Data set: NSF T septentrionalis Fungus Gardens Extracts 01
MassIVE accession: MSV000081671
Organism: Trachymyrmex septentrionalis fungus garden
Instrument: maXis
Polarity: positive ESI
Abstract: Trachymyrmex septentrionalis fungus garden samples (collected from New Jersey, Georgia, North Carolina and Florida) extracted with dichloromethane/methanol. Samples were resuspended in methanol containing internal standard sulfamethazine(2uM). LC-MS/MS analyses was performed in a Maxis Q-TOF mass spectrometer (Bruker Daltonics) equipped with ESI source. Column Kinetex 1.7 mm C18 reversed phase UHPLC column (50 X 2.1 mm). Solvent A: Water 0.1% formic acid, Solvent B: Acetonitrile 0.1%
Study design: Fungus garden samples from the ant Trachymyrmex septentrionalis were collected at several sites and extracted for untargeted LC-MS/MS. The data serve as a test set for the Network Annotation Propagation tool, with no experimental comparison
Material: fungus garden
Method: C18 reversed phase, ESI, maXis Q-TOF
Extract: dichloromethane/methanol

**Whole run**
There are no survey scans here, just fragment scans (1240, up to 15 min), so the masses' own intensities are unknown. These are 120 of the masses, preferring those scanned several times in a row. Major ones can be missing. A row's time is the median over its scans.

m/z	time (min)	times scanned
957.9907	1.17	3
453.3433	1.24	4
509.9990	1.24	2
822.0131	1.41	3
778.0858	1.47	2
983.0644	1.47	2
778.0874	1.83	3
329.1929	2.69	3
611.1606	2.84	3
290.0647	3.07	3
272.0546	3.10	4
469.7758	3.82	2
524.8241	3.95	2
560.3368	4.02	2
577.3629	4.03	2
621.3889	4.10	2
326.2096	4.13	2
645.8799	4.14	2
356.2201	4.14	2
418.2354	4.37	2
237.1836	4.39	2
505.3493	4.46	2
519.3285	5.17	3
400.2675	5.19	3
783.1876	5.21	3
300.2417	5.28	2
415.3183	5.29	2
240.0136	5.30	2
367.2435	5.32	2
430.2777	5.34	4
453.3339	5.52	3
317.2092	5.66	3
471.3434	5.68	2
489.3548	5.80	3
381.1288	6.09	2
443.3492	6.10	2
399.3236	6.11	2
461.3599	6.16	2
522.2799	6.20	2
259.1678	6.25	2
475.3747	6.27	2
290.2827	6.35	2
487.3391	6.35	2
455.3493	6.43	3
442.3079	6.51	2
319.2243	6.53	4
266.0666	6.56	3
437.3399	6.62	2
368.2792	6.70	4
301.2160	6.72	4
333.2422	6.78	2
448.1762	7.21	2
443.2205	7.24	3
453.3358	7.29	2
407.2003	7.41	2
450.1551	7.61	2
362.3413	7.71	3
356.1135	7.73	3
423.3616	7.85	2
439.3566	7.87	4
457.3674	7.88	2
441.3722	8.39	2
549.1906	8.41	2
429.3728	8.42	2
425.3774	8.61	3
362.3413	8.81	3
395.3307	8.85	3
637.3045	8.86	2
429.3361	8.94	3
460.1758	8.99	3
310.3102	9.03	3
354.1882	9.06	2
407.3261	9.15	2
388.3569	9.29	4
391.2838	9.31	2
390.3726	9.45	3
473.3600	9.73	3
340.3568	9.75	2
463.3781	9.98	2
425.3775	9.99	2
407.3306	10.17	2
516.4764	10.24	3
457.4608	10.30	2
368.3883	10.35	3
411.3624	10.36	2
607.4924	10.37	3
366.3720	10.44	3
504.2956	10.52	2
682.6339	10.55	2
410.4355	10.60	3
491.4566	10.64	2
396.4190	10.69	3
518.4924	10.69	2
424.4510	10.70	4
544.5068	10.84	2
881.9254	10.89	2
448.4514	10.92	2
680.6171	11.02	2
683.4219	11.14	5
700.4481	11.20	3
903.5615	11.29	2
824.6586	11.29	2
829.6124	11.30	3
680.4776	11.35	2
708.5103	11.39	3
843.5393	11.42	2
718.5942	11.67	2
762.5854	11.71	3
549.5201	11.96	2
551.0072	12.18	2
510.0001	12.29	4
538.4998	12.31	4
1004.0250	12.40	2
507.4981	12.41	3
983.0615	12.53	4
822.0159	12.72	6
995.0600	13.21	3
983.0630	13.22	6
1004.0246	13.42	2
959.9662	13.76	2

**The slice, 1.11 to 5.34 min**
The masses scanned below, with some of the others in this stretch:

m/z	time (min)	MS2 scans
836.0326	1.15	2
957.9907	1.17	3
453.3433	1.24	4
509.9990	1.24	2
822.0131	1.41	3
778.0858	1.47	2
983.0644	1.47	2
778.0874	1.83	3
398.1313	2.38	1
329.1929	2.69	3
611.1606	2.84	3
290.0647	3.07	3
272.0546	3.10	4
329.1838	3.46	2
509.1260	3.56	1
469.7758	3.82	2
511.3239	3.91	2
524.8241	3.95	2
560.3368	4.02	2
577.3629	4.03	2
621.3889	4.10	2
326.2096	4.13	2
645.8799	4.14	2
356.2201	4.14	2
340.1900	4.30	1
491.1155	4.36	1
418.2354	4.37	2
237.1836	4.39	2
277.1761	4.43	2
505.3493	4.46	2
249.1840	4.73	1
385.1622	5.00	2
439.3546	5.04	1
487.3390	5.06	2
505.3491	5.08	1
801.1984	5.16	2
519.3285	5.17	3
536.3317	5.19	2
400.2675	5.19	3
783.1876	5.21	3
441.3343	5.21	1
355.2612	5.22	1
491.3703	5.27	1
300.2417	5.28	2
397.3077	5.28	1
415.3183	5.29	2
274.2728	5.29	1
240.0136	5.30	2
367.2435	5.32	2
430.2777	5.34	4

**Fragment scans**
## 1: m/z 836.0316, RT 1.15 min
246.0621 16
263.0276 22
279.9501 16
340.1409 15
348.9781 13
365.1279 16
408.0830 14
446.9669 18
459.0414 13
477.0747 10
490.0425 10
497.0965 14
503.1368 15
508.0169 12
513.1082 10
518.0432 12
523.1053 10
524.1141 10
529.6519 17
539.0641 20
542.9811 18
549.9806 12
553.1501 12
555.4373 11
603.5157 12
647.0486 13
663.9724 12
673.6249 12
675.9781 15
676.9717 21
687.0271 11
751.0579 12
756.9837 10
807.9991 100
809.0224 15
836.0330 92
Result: Neutral losses: HCN to 809.0224, C2H4 to 807.9991.

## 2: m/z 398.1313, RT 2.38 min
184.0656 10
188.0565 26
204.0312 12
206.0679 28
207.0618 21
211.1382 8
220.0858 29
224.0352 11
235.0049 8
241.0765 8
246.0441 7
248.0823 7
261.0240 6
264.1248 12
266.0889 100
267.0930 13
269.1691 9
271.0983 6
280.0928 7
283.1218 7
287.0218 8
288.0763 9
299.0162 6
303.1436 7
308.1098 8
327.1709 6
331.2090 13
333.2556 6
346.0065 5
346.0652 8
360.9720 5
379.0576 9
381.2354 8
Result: Tentative composition C15H20N5O8+. Confidence 0.64.
Peaks: 188.0565 C8H6N5O+; 206.0679 C8H8N5O2+; 207.0618 C6H11N2O6+; 220.0858 C14H10N3+; 241.0765 C5H13N4O7+; 266.0889 C10H12N5O4+; 280.0928 C12H14N3O5+
Candidates for C15H19N5O8 [M+H]+, with the chance of each: CC(C(=O)O)C(Nc1ncnc2c1ncn2C1OC(CO)C(O)C1O)C(=O)O (20%); COC(=O)C(CC(=O)O)Nc1ncnc2c1ncn2C1OC(CO)C(O)C1O (in silico) (4%); not listed (76%)

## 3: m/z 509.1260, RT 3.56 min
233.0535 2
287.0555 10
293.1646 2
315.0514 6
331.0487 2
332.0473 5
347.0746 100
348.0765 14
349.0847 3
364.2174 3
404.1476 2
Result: Tentative composition C21H26NaO13+. Confidence 0.57.
Peaks: 287.0555 C15H11O6+; 347.0746 C15H16NaO8+

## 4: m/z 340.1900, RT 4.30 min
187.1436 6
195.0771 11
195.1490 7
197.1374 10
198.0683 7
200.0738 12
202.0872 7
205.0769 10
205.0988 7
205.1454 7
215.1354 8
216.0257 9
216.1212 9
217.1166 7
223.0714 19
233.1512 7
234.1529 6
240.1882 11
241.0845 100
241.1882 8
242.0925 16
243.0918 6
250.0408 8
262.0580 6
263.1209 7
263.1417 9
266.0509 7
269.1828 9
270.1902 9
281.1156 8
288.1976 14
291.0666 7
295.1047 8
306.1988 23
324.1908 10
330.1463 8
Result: Tentative composition C21H26NO3+. Confidence 0.82.
Peaks: 240.1882 C18H24+•; 241.0845 C15H13O3+ loss of C6H13N; 242.0925 C15H14O3+•; 263.1417 C19H19O+ loss of C2H7NO2; 281.1156 C18H17O3+ loss of C3H9N

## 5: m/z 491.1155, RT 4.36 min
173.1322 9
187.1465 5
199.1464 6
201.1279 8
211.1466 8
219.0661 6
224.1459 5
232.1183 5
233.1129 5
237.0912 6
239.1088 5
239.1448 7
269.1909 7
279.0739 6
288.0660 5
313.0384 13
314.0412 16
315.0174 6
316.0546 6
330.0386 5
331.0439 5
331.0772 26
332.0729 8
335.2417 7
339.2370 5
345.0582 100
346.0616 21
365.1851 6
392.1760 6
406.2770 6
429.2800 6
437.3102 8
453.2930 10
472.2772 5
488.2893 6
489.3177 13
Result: Tentative composition C21H24NaO12+. Confidence 0.81.
Peaks: 173.1322 C13H17+; 201.1279 C14H17O+; 237.0912 C16H13O2+; 331.0439 C16H11O8+; 331.0772 C15H16NaO7+; 345.0582 C15H14NaO8+

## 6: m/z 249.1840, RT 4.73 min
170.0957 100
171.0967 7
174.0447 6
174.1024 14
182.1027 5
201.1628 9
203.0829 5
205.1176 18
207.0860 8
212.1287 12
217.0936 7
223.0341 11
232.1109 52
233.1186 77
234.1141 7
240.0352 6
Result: Not annotated.

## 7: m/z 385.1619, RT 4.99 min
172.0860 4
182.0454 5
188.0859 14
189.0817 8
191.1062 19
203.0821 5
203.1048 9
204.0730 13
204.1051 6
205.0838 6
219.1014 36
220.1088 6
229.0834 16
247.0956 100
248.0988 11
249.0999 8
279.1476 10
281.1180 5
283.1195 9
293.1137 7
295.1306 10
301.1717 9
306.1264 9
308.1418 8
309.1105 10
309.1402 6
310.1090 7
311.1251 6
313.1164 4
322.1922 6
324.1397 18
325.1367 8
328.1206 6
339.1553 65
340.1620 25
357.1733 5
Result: Tentative composition C20H26NaO6+. Confidence 0.81.
Peaks: 191.1062 C12H15O2+; 203.1048 C11H16NaO2+; 205.0838 C10H14NaO3+; 219.1014 C13H15O3+; 229.0834 C12H14NaO3+; 247.0956 C14H15O4+; 281.1180 C18H17O3+; 293.1137 C17H18NaO3+ loss of C3H8O3; 295.1306 C17H20NaO3+ loss of C3H6O3; 311.1251 C17H20NaO4+ loss of C3H6O2; 339.1553 C19H24NaO4+ loss of CH2O2

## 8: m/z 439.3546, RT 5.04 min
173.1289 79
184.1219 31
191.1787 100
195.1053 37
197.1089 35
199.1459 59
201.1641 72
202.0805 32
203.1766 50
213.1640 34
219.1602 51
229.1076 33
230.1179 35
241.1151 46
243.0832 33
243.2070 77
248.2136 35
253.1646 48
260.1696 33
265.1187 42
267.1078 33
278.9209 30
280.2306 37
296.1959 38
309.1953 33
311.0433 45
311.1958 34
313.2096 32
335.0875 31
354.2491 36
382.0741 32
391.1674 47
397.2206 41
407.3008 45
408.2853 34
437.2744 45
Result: Tentative composition C30H47O2+. A better scan would help confirm this.

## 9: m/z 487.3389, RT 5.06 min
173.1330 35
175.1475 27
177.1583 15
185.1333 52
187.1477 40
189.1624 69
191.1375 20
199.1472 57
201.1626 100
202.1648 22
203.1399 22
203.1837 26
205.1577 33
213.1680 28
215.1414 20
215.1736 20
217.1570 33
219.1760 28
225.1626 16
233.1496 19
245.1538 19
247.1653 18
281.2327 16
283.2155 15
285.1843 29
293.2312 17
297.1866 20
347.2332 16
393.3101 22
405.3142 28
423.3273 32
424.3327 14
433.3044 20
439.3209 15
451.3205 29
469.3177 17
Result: Tentative composition C30H47O5+. A better scan would help confirm this.

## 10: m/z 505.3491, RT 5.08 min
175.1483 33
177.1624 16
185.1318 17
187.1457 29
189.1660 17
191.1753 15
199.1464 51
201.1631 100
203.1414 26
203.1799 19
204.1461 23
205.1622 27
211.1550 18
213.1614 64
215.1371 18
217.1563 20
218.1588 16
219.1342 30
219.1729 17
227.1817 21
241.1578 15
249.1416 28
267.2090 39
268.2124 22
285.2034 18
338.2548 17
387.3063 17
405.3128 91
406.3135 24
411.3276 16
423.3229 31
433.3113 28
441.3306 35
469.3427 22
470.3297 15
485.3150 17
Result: Tentative composition C28H50NaO6+. Confidence 0.57.
Peaks: 175.1483 C13H19+; 185.1318 C14H17+; 201.1631 C15H21+; 203.1414 C12H20NaO+; 203.1799 C15H23+; 217.1563 C13H22NaO+; 241.1578 C17H21O+; 285.2034 C14H30NaO4+

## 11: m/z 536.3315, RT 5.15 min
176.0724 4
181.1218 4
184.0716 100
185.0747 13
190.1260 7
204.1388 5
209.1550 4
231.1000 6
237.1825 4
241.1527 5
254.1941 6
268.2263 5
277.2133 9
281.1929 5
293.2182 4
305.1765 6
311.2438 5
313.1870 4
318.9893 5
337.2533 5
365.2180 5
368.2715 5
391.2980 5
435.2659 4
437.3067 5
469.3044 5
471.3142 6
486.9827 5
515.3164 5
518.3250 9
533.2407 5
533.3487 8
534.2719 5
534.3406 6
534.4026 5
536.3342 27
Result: Tentative composition C26H51NO8P+. A better scan would help confirm this.

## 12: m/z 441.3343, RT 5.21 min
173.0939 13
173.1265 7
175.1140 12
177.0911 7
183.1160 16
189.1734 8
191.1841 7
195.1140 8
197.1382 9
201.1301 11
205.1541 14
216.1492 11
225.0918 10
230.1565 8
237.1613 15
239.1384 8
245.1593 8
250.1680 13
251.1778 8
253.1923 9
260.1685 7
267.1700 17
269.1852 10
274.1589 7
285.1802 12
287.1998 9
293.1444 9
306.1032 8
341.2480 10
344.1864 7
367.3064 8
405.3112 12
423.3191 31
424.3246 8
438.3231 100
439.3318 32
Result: Tentative composition C29H45O3+. May be an in-source fragment. Much of the strong signal is not assigned to this ion.

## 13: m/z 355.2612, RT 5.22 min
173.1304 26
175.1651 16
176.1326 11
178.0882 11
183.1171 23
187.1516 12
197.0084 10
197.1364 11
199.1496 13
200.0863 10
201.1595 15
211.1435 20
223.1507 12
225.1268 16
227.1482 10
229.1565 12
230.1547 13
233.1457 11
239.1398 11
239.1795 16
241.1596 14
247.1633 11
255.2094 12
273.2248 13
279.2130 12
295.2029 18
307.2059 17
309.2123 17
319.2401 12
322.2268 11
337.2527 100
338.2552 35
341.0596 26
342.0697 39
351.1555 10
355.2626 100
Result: The ion is C24H35O2+. A better scan would help confirm this.

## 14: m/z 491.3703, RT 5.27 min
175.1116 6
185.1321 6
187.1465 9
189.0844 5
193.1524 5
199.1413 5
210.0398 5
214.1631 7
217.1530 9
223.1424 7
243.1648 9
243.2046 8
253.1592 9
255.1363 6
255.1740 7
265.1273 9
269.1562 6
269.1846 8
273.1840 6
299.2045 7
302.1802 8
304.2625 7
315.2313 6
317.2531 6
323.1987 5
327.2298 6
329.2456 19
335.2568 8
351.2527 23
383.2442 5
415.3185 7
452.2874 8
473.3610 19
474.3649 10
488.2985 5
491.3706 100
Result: Neutral losses: H2O to 473.3610.

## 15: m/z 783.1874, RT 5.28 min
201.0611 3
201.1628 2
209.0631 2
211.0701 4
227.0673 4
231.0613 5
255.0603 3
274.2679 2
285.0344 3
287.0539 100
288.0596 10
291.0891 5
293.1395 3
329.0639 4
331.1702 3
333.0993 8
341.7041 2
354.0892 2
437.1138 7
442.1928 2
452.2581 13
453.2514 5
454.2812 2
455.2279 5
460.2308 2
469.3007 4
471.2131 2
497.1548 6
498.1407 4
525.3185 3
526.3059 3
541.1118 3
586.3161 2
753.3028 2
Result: Tentative composition C41H35O16+. This ion alone may not settle the call. Confidence 0.51.
Peaks: 287.0539 C15H11O6+

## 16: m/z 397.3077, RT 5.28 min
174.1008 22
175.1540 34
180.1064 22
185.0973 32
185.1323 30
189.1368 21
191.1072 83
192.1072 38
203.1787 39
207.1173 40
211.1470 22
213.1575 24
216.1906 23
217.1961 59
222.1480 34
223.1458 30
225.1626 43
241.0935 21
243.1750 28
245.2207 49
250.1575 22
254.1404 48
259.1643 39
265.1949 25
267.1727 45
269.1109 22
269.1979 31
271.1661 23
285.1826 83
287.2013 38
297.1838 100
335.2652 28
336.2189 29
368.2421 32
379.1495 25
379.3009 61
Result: Tentative composition C27H41O2+. A better scan would help confirm this. Much of the strong signal is not assigned to this ion.

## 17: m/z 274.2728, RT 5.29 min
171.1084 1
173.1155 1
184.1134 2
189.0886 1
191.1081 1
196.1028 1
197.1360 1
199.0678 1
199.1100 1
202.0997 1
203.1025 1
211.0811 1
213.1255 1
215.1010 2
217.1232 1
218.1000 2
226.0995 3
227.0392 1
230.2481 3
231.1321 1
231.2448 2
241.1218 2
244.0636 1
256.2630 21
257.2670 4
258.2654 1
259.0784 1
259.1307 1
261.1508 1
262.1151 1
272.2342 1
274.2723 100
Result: The ion is C16H36NO2+. A better scan would help confirm this. Confidence 0.91.
Peaks: 230.2481 C14H32NO+ loss of C2H4O; 256.2630 C16H34NO+ loss of H2O; 274.2723 C16H36NO2+ precursor
Candidates, with the chance of each: Palmitic acid, CCCCCCCCCCCCCCCC(=O)O as [M+NH4]+ (6%); Lauryldiethanolamine, CCCCCCCCCCCCN(CCO)CCO as [M+H]+ (6%); not listed (88%)

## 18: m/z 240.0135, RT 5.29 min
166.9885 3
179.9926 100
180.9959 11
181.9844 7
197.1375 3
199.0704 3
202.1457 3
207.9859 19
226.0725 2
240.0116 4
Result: Neutral losses: C2H4O2 to 179.9926. Tentative formulas, best first: C9H6NO7+, score 0.52. Top candidate: [M+H]+ of C9H5NO7.

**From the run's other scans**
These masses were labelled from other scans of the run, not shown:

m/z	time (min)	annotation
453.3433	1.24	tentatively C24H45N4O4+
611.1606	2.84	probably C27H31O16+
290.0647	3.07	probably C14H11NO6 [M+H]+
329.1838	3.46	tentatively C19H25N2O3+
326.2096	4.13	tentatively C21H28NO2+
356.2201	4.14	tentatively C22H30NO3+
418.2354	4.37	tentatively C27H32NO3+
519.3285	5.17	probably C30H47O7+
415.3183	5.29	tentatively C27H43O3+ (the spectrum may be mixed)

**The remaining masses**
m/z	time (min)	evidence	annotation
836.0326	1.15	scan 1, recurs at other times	unassigned (perhaps background, or a peak's tail)
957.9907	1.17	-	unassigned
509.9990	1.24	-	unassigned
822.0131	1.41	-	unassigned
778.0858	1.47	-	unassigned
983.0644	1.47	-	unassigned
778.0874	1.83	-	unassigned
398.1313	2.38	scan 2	tentatively C15H20N5O8+
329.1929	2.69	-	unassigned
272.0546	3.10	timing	probably [M+H-H2O]+ of the molecule that gives 290.0647 (C14H11NO6)
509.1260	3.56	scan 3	tentatively C21H26NaO13+
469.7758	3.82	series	likely an ethoxylated polymer, one of a series 44.026 Da apart in neutral mass
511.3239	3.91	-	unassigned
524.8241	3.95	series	likely an ethoxylated polymer, one of a series 44.026 Da apart in neutral mass
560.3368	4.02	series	likely an ethoxylated polymer, one of a series 44.026 Da apart in neutral mass
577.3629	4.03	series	likely an ethoxylated polymer, one of a series 44.026 Da apart in neutral mass
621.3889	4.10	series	likely an ethoxylated polymer, one of a series 44.026 Da apart in neutral mass
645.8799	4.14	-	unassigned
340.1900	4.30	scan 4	tentatively C21H26NO3+
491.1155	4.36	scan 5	tentatively C21H24NaO12+
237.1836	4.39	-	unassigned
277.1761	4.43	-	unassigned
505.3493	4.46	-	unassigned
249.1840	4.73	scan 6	unassigned
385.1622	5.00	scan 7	tentatively C20H26NaO6+
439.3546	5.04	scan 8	tentatively C30H47O2+
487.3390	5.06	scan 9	tentatively C30H47O5+
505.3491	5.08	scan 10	tentatively C28H50NaO6+
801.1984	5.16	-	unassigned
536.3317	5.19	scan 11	tentatively C26H51NO8P+
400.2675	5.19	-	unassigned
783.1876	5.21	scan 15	tentatively C41H35O16+
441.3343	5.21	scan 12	tentatively C29H45O3+ (the spectrum may be mixed)
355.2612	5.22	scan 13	probably C24H35O2+
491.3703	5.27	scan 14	unassigned
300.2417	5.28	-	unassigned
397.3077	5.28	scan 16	tentatively C27H41O2+ (the spectrum may be mixed)
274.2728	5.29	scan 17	probably C16H36NO2+
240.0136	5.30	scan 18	unassigned
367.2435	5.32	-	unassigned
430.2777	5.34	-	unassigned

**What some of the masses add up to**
- At 3.07 min, 2 masses probably come from one molecule, C14H11NO6: 290.0647 [M+H]+ and 272.0546 [M+H-H2O]+.